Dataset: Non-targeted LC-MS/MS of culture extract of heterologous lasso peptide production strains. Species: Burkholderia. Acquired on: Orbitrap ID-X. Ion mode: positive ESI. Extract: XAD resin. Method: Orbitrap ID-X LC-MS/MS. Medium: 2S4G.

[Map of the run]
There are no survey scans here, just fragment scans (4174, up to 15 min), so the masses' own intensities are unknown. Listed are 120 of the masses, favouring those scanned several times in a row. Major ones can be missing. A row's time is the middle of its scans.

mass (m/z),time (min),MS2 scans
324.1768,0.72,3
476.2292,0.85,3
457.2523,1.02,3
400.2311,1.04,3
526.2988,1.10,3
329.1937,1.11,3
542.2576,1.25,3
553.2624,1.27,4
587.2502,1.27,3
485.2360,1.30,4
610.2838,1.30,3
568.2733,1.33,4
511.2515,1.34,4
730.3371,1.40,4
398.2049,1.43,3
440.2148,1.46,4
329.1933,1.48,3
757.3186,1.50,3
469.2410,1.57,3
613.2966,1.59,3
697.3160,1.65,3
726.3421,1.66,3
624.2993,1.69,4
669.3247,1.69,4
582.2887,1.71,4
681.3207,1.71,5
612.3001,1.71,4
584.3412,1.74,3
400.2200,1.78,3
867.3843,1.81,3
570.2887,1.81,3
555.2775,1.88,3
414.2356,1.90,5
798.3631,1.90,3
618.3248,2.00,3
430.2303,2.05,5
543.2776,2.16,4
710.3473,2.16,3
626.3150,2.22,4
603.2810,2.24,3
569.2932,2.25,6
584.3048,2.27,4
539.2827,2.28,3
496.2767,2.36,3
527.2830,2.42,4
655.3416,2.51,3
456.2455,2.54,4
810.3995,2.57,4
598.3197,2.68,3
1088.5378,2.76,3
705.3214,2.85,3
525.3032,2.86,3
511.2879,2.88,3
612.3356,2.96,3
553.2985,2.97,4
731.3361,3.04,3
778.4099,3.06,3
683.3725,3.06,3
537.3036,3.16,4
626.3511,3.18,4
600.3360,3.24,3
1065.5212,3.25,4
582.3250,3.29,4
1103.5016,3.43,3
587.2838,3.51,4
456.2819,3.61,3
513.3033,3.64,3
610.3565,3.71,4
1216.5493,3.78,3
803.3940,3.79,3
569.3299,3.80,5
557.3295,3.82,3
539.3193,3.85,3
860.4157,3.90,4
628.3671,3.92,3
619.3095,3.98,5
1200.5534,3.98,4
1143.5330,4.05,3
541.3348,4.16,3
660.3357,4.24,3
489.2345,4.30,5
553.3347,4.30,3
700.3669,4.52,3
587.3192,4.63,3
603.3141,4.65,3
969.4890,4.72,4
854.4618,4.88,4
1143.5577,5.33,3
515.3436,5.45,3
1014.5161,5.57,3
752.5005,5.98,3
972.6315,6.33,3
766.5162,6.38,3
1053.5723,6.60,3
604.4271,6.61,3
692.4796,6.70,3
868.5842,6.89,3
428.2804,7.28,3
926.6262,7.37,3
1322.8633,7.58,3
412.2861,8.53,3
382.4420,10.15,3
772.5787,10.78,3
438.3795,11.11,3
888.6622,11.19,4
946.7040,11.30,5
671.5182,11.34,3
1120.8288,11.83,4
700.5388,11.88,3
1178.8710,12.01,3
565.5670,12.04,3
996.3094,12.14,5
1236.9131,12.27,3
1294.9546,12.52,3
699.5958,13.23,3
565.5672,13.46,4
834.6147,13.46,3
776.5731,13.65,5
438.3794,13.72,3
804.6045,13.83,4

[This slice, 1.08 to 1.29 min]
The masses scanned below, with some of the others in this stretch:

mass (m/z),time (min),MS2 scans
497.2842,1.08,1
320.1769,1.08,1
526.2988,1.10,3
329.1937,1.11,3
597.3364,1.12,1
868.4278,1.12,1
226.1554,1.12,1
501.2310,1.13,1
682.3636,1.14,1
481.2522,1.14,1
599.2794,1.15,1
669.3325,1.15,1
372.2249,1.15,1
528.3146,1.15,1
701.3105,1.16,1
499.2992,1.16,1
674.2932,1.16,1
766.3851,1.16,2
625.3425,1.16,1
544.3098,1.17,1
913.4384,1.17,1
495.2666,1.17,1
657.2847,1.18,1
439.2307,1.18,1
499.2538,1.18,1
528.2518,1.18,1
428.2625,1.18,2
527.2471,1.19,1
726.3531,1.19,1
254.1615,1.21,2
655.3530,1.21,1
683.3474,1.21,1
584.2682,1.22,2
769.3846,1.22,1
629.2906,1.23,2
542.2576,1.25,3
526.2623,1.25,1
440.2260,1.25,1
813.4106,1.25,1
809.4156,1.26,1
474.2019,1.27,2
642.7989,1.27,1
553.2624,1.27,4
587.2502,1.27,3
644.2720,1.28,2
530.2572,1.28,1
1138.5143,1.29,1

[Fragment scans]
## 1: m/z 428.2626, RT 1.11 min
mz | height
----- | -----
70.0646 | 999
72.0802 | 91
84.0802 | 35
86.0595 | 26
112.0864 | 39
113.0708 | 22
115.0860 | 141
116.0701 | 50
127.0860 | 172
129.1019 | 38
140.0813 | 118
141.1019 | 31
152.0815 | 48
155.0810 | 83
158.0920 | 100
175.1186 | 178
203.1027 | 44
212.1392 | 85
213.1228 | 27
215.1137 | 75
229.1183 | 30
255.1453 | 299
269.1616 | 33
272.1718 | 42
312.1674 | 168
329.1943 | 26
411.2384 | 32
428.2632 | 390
Likely formula C18H33N7O5 ([M+H]+, ion C18H34N7O5+). Class: Polypeptides.
Ranked candidates for C18H33N7O5 [M+H]+: CC(C)C(N)C(=O)NCC(=O)N1CCCC1C(=O)NC(CCCNC(=N)N)C(=O)O (in silico): 11%; not listed: 89%
Peaks: 70.0646 C4H8N+; 72.0802 C4H10N+; 115.0860 C5H11N2O+; 116.0701 C5H10NO2+; 140.0813 C6H10N3O+; 152.0815 C7H10N3O+; 158.0920 C6H12N3O2+; 175.1186 C6H15N4O2+; 203.1027 C8H15N2O4+; 212.1392 C10H18N3O2+; 215.1137 C8H15N4O3+; 255.1453 C11H19N4O3+; 272.1718 C11H22N5O3+; 312.1674 C13H22N5O4+; 428.2632 precursor

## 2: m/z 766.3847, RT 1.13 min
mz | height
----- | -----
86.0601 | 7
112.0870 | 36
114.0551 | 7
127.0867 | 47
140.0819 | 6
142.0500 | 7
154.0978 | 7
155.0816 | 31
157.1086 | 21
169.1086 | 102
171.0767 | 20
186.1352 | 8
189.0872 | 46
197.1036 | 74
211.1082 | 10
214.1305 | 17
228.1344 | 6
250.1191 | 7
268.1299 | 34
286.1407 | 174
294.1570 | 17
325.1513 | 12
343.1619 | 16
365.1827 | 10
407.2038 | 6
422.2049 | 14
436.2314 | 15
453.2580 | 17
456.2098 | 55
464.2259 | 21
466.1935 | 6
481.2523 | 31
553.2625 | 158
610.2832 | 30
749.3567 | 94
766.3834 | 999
Likely formula C32H51N11O11 ([M+H]+, ion C32H52N11O11+). Class: Carboxylic acids and derivatives.
Peaks: 112.0870 C5H10N3+; 114.0551 C5H8NO2+; 142.0500 C6H8NO3+; 154.0978 C7H12N3O+; 157.1086 C6H13N4O+; 169.1086 C7H13N4O+; 171.0767 C7H11N2O3+; 186.1352 C7H16N5O+; 189.0872 C7H13N2O4+; 197.1036 C8H13N4O2+; 211.1082 C10H15N2O3+; 214.1305 C8H16N5O2+; 250.1191 C12H16N3O3+; 294.1570 C13H20N5O3+; 553.2625 C24H37N6O9+; 610.2832 C26H40N7O10+; 749.3567 C32H49N10O11+ loss of NH3; 766.3834 precursor

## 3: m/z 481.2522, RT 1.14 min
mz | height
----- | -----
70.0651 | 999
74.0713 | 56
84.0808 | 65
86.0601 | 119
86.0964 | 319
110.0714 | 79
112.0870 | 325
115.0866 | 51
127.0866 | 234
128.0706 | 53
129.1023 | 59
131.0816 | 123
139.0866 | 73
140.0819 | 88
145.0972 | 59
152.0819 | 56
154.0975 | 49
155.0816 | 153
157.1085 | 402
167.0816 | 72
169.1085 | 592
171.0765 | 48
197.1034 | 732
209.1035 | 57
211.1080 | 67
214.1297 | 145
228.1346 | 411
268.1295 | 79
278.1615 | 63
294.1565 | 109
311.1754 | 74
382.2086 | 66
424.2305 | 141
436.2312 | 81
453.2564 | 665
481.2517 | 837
Neutral losses: CO to 453.2564. Small ions: 169.1085 C7H13N4O+, 167.0816 C8H11N2O2+, 157.1085 C6H13N4O+, 152.0819 C7H10N3O+, 145.0972 C6H13N2O2+, 140.0819 C6H10N3O+, 139.0866 C7H11N2O+, 131.0816 C5H11N2O2+, 129.1023 C6H13N2O+, 128.0706 C6H10NO2+, 115.0866 C5H11N2O+, 112.0870 C5H10N3+, 110.0714 C5H8N3+, 86.0964 C5H12N+, 86.0601 C4H8NO+, 84.0808 C5H10N+, 74.0713 C2H8N3+, 70.0651 C4H8N+.

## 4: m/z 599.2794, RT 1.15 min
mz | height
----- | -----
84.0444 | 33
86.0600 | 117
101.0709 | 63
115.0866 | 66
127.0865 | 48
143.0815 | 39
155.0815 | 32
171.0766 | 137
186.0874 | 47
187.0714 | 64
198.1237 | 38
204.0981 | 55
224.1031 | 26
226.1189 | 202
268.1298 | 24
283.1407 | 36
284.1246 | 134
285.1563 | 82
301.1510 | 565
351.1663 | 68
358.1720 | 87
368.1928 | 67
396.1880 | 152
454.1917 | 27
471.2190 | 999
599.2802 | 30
Likely formula C24H38N8O10 ([M+H]+, ion C24H39N8O10+). Class: Polypeptides.
Peaks: 86.0600 C4H8NO+; 101.0709 C4H9N2O+; 115.0866 C5H11N2O+; 171.0766 C7H11N2O3+; 186.0874 C7H12N3O3+; 187.0714 C7H11N2O4+; 204.0981 C7H14N3O4+; 226.1189 C10H16N3O3+; 471.2190 C19H31N6O8+; 599.2802 precursor

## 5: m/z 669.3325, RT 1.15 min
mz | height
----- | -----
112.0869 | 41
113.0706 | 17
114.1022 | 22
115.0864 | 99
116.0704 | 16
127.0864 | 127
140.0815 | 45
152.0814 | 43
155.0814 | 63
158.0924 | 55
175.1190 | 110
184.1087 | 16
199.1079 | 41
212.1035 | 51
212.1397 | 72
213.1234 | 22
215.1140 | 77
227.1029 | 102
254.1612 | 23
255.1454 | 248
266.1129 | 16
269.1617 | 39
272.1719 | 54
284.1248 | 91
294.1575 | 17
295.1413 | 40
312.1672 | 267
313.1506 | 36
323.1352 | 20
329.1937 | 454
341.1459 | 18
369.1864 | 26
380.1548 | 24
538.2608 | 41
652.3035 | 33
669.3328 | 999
Small ions: 158.0924 C6H12N3O2+, 152.0814 C7H10N3O+, 140.0815 C6H10N3O+, 115.0864 C5H11N2O+, 112.0869 C5H10N3+. Ranked ion formulas (unconfirmed): C35H49N4O7S+, score 0.12.

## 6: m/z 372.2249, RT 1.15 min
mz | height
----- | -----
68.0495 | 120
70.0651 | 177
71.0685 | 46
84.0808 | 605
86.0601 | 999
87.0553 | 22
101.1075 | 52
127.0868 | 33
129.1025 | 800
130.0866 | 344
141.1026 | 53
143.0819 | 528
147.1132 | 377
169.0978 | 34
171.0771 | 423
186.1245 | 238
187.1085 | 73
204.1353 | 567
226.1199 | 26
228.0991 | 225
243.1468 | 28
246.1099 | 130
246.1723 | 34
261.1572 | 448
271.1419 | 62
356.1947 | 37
Best ion formula, uncertain: C16H30N5O5+.
Ranked candidates for C16H29N5O5 [M+H]+: prolylglutaminyllysine, NCCCCC(NC(=O)C(CCC(N)=O)NC(=O)C1CCCN1)C(=O)O: 6%; C=C(NC(=O)CNC(=O)C(N)CCCCN)C(=O)NC(C(=O)O)C(C)C (in silico): 4%; CC(NC(=O)C1CCCN1)C(=O)NCC(=O)NC(CCCCN)C(=O)O (in silico): 3%; not listed: 87%
Peaks: 68.0495 C4H6N+; 70.0651 C4H8N+; 84.0808 C5H10N+; 86.0601 C4H8NO+; 101.1075 C5H13N2+; 129.1025 C6H13N2O+; 130.0866 C6H12NO2+; 141.1026 C7H13N2O+; 143.0819 C6H11N2O2+; 147.1132 C6H15N2O2+; 171.0771 C7H11N2O3+; 186.1245 C8H16N3O2+; 187.1085 C8H15N2O3+; 204.1353 C8H18N3O3+; 228.0991 C11H16O5+•

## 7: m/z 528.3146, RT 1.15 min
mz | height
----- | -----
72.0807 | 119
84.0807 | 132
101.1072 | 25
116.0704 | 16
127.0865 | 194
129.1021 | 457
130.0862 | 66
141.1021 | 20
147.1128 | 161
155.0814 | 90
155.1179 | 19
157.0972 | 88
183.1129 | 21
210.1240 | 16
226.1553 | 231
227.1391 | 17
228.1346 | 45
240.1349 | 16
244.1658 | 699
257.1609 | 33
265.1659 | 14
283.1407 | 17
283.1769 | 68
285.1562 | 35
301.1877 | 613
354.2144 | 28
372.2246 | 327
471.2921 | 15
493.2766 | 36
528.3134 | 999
Likely formula C23H41N7O7 ([M+H]+, ion C23H42N7O7+). Class: Polypeptides.
Peaks: 72.0807 C4H10N+; 84.0807 C5H10N+; 129.1021 C6H13N2O+; 130.0862 C6H12NO2+; 147.1128 C6H15N2O2+; 157.0972 C7H13N2O2+; 226.1553 C11H20N3O2+; 228.1346 C10H18N3O3+; 244.1658 C11H22N3O3+; 257.1609 C11H21N4O3+; 283.1769 C13H23N4O3+; 285.1562 C12H21N4O4+; 301.1877 C13H25N4O4+; 354.2144 C16H28N5O4+; 372.2246 C16H30N5O5+; 493.2766 C23H37N6O6+ loss of H2O + NH3; 528.3134 precursor

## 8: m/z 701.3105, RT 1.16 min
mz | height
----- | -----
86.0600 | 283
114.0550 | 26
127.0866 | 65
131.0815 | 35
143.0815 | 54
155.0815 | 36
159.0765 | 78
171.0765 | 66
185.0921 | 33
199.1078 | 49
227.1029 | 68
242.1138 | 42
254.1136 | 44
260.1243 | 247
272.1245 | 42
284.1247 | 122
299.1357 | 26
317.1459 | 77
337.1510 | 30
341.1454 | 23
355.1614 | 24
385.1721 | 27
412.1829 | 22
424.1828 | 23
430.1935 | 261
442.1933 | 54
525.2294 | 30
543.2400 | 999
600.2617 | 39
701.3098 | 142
Small ions: 171.0765 C7H11N2O3+, 159.0765 C6H11N2O3+, 143.0815 C6H11N2O2+, 86.0600 C4H8NO+. Ranked ion formulas (unconfirmed): C28H45N8O13+, score 0.15.

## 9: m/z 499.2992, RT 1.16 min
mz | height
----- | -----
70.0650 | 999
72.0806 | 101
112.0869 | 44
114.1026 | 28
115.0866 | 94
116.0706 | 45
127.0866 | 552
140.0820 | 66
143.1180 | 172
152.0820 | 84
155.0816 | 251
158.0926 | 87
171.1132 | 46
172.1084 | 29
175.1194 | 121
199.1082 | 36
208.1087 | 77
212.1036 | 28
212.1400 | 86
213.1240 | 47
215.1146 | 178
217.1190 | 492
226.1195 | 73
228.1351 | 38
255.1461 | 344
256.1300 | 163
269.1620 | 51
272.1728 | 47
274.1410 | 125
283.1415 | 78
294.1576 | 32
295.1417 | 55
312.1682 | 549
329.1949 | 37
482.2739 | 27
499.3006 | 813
Likely formula C21H38N8O6 ([M+H]+, ion C21H39N8O6+). Class: Polypeptides.
Peaks: 70.0650 C4H8N+; 72.0806 C4H10N+; 112.0869 C5H10N3+; 115.0866 C5H11N2O+; 116.0706 C5H10NO2+; 140.0820 C6H10N3O+; 143.1180 C7H15N2O+; 152.0820 C7H10N3O+; 158.0926 C6H12N3O2+; 171.1132 C8H15N2O2+; 175.1194 C6H15N4O2+; 208.1087 C10H14N3O2+; 212.1400 C10H18N3O2+; 213.1240 C10H17N2O3+; 215.1146 C8H15N4O3+; 226.1195 C10H16N3O3+; 255.1461 C11H19N4O3+; 272.1728 C11H22N5O3+; 312.1682 C15H24N2O5+•; 499.3006 precursor

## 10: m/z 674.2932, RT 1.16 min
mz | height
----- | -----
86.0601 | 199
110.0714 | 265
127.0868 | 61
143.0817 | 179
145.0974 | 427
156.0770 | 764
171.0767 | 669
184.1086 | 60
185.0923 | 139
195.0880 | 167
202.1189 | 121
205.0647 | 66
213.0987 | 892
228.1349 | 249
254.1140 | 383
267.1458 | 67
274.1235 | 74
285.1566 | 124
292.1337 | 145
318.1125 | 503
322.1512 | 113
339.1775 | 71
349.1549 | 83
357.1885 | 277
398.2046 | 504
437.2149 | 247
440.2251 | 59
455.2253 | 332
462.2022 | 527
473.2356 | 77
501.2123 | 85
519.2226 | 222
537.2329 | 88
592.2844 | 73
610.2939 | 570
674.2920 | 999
Small ions: 171.0767 C7H11N2O3+, 156.0770 C6H10N3O2+, 145.0974 C6H13N2O2+, 143.0817 C6H11N2O2+, 110.0714 C5H8N3+, 86.0601 C4H8NO+.

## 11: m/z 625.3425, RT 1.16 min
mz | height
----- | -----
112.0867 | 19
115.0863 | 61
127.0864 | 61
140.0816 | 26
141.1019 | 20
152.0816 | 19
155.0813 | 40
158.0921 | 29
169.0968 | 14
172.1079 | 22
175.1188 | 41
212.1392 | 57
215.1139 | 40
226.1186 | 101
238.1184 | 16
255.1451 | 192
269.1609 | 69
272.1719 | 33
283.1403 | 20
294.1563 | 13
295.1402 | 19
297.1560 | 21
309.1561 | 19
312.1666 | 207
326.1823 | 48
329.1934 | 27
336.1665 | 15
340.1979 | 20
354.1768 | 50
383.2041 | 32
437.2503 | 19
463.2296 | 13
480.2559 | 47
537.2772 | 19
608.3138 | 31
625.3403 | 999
Neutral losses: NH3 to 608.3138. Small ions: 172.1079 C7H14N3O2+, 158.0921 C6H12N3O2+, 152.0816 C7H10N3O+, 140.0816 C6H10N3O+, 115.0863 C5H11N2O+, 112.0867 C5H10N3+. Ranked ion formulas (unconfirmed): C30H49N4O10+, score 0.16.

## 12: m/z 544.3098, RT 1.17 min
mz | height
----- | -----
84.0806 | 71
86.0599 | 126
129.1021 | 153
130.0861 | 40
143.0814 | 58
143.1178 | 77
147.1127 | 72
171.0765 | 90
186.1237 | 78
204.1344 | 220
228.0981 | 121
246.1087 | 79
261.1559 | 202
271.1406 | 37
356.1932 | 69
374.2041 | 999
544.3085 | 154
Best ion formula, uncertain: C23H42N7O8+.
Peaks: 84.0806 C5H10N+; 86.0599 C4H8NO+; 129.1021 C6H13N2O+; 143.0814 C6H11N2O2+; 143.1178 C7H15N2O+; 147.1127 C6H15N2O2+; 171.0765 C7H11N2O3+; 186.1237 C8H16N3O2+; 204.1344 C8H18N3O3+; 228.0981 C9H14N3O4+; 246.1087 C9H16N3O5+; 261.1559 C10H21N4O4+; 356.1932 C15H26N5O5+; 374.2041 C15H28N5O6+; 544.3085 precursor

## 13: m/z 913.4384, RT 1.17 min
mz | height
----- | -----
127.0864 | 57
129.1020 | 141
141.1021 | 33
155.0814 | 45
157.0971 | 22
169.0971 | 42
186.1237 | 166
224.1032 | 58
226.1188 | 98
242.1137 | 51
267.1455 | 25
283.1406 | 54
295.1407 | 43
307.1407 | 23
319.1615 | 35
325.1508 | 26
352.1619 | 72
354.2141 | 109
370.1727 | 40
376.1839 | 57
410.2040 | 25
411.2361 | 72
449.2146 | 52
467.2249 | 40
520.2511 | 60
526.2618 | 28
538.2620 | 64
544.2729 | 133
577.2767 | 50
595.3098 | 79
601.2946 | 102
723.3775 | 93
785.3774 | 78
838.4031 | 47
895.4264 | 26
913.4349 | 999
Neutral losses: H2O to 895.4264, C2H5NO2 to 838.4031. Small ions: 169.0971 C8H13N2O2+, 157.0971 C7H13N2O2+, 141.1021 C7H13N2O+.

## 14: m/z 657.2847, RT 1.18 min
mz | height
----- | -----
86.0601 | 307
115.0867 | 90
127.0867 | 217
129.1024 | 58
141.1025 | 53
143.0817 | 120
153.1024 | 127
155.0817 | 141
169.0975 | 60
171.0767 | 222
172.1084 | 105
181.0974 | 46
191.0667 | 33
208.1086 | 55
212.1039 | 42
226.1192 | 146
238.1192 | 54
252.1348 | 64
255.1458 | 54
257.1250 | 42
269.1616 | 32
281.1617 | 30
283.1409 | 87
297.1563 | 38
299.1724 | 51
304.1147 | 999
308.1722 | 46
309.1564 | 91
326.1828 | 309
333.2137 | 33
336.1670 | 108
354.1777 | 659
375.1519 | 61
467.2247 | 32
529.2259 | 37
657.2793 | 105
Small ions: 171.0767 C7H11N2O3+, 169.0975 C8H13N2O2+, 153.1024 C8H13N2O+, 143.0817 C6H11N2O2+, 141.1025 C7H13N2O+, 129.1024 C6H13N2O+, 115.0867 C5H11N2O+, 86.0601 C4H8NO+.

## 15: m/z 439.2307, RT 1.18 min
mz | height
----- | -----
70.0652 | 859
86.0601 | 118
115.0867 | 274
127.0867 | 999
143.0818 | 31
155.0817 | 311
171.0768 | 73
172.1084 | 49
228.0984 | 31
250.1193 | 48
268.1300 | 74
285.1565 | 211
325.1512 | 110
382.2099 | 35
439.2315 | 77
Small ions: 171.0768 C7H11N2O3+, 115.0867 C5H11N2O+, 86.0601 C4H8NO+, 70.0652 C4H8N+. Ranked ion formulas (unconfirmed): C19H31N6O6+, score 0.30.

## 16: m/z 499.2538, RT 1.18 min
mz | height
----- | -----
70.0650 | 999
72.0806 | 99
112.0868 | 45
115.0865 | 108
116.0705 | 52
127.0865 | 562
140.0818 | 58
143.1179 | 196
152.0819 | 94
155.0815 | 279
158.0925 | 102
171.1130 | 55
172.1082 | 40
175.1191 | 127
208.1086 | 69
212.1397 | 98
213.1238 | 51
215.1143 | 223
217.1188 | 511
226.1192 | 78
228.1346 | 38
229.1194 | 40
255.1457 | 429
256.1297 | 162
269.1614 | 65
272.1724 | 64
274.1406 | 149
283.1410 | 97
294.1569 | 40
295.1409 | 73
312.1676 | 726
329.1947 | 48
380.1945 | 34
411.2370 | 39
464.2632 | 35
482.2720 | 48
Small ions: 171.1130 C8H15N2O2+, 158.0925 C6H12N3O2+, 152.0819 C7H10N3O+, 143.1179 C7H15N2O+, 140.0818 C6H10N3O+, 116.0705 C5H10NO2+, 115.0865 C5H11N2O+, 72.0806 C4H10N+, 70.0650 C4H8N+.

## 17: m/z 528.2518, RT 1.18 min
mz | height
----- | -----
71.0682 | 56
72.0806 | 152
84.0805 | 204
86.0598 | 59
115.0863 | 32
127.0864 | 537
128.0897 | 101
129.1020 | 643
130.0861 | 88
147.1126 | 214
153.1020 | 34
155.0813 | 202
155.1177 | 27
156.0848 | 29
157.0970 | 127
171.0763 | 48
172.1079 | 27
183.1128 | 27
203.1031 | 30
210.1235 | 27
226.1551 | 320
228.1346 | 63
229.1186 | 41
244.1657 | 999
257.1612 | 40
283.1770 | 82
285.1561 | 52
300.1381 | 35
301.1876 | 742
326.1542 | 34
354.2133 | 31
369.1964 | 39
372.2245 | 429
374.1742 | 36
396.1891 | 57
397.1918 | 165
Best ion formula, uncertain: C22H35N6O9+. The selected precursor is its M+1 isotope peak.

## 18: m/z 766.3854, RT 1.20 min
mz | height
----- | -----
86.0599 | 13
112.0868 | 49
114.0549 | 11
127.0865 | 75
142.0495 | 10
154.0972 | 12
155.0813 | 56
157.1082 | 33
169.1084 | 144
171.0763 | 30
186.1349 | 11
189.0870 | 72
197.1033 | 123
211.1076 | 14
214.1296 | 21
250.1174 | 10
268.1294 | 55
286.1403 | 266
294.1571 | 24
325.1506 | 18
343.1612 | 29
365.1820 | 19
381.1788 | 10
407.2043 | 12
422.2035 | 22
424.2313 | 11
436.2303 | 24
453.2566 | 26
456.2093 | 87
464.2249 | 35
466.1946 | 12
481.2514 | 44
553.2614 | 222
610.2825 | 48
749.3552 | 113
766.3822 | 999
Likely formula C32H51N11O11 ([M+H]+, ion C32H52N11O11+).
Peaks: 86.0599 C4H8NO+; 112.0868 C5H10N3+; 114.0549 C5H8NO2+; 154.0972 C7H12N3O+; 157.1082 C6H13N4O+; 169.1084 C7H13N4O+; 171.0763 C7H11N2O3+; 189.0870 C7H13N2O4+; 197.1033 C8H13N4O2+; 211.1076 C10H15N2O3+; 214.1296 C8H16N5O2+; 268.1294 C12H18N3O4+; 294.1571 C13H20N5O3+; 466.1946 C20H28N5O8+; 553.2614 C24H37N6O9+; 610.2825 C26H40N7O10+; 749.3552 C32H49N10O11+ loss of NH3; 766.3822 precursor

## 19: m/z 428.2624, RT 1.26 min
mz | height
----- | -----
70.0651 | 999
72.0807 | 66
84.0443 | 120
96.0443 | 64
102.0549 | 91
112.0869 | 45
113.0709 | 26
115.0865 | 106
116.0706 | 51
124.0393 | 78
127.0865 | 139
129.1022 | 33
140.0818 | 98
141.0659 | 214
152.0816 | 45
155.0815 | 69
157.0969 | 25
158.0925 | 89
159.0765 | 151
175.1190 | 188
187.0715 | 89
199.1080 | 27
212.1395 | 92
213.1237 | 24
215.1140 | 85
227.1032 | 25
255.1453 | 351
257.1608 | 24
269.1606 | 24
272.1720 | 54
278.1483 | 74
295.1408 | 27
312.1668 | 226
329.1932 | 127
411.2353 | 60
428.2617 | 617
Likely formula C18H33N7O5 ([M+H]+, ion C18H34N7O5+). Class: Polypeptides.
Peaks: 70.0651 C4H8N+; 72.0807 C4H10N+; 84.0443 C4H6NO+; 96.0443 C5H6NO+; 102.0549 C4H8NO2+; 112.0869 C5H10N3+; 115.0865 C5H11N2O+; 116.0706 C5H10NO2+; 124.0393 C6H6NO2+; 140.0818 C6H10N3O+; 141.0659 C6H9N2O2+; 152.0816 C7H10N3O+; 158.0925 C6H12N3O2+; 159.0765 C6H11N2O3+; 175.1190 C6H15N4O2+; 187.0715 C7H11N2O4+; 212.1395 C10H18N3O2+; 215.1140 C8H15N4O3+; 255.1453 C11H19N4O3+; 272.1720 C11H22N5O3+; 312.1668 C13H22N5O4+; 329.1932 C13H25N6O4+ loss of C5H9NO; 411.2353 C18H31N6O5+ loss of NH3; 428.2617 precursor

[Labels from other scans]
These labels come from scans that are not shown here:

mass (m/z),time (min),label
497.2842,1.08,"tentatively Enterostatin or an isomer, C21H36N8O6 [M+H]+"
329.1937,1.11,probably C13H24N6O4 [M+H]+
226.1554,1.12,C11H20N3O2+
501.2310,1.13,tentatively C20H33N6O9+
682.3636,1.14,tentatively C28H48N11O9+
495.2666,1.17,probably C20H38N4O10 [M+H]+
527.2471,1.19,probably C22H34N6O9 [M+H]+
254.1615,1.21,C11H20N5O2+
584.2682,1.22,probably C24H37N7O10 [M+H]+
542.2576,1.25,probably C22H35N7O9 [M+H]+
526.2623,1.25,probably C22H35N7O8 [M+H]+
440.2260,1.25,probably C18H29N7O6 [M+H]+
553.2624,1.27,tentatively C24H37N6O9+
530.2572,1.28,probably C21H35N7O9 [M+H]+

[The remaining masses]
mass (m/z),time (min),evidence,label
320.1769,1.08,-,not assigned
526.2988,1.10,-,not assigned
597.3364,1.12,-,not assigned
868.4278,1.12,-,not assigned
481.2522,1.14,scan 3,not assigned
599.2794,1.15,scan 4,probably C24H38N8O10 [M+H]+
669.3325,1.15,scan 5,not assigned
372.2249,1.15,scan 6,tentatively C16H30N5O5+
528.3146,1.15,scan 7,probably C23H41N7O7 [M+H]+
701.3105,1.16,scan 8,not assigned
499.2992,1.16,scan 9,probably C21H38N8O6 [M+H]+
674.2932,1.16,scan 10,not assigned
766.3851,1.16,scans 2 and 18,probably C32H51N11O11 [M+H]+
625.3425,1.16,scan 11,not assigned
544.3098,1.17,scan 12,tentatively C23H42N7O8+
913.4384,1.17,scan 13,not assigned
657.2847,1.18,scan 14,not assigned
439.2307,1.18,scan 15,not assigned
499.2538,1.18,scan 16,not assigned
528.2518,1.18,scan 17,perhaps an isotope peak of C22H35N6O9+
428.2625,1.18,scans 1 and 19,probably C18H33N7O5 [M+H]+
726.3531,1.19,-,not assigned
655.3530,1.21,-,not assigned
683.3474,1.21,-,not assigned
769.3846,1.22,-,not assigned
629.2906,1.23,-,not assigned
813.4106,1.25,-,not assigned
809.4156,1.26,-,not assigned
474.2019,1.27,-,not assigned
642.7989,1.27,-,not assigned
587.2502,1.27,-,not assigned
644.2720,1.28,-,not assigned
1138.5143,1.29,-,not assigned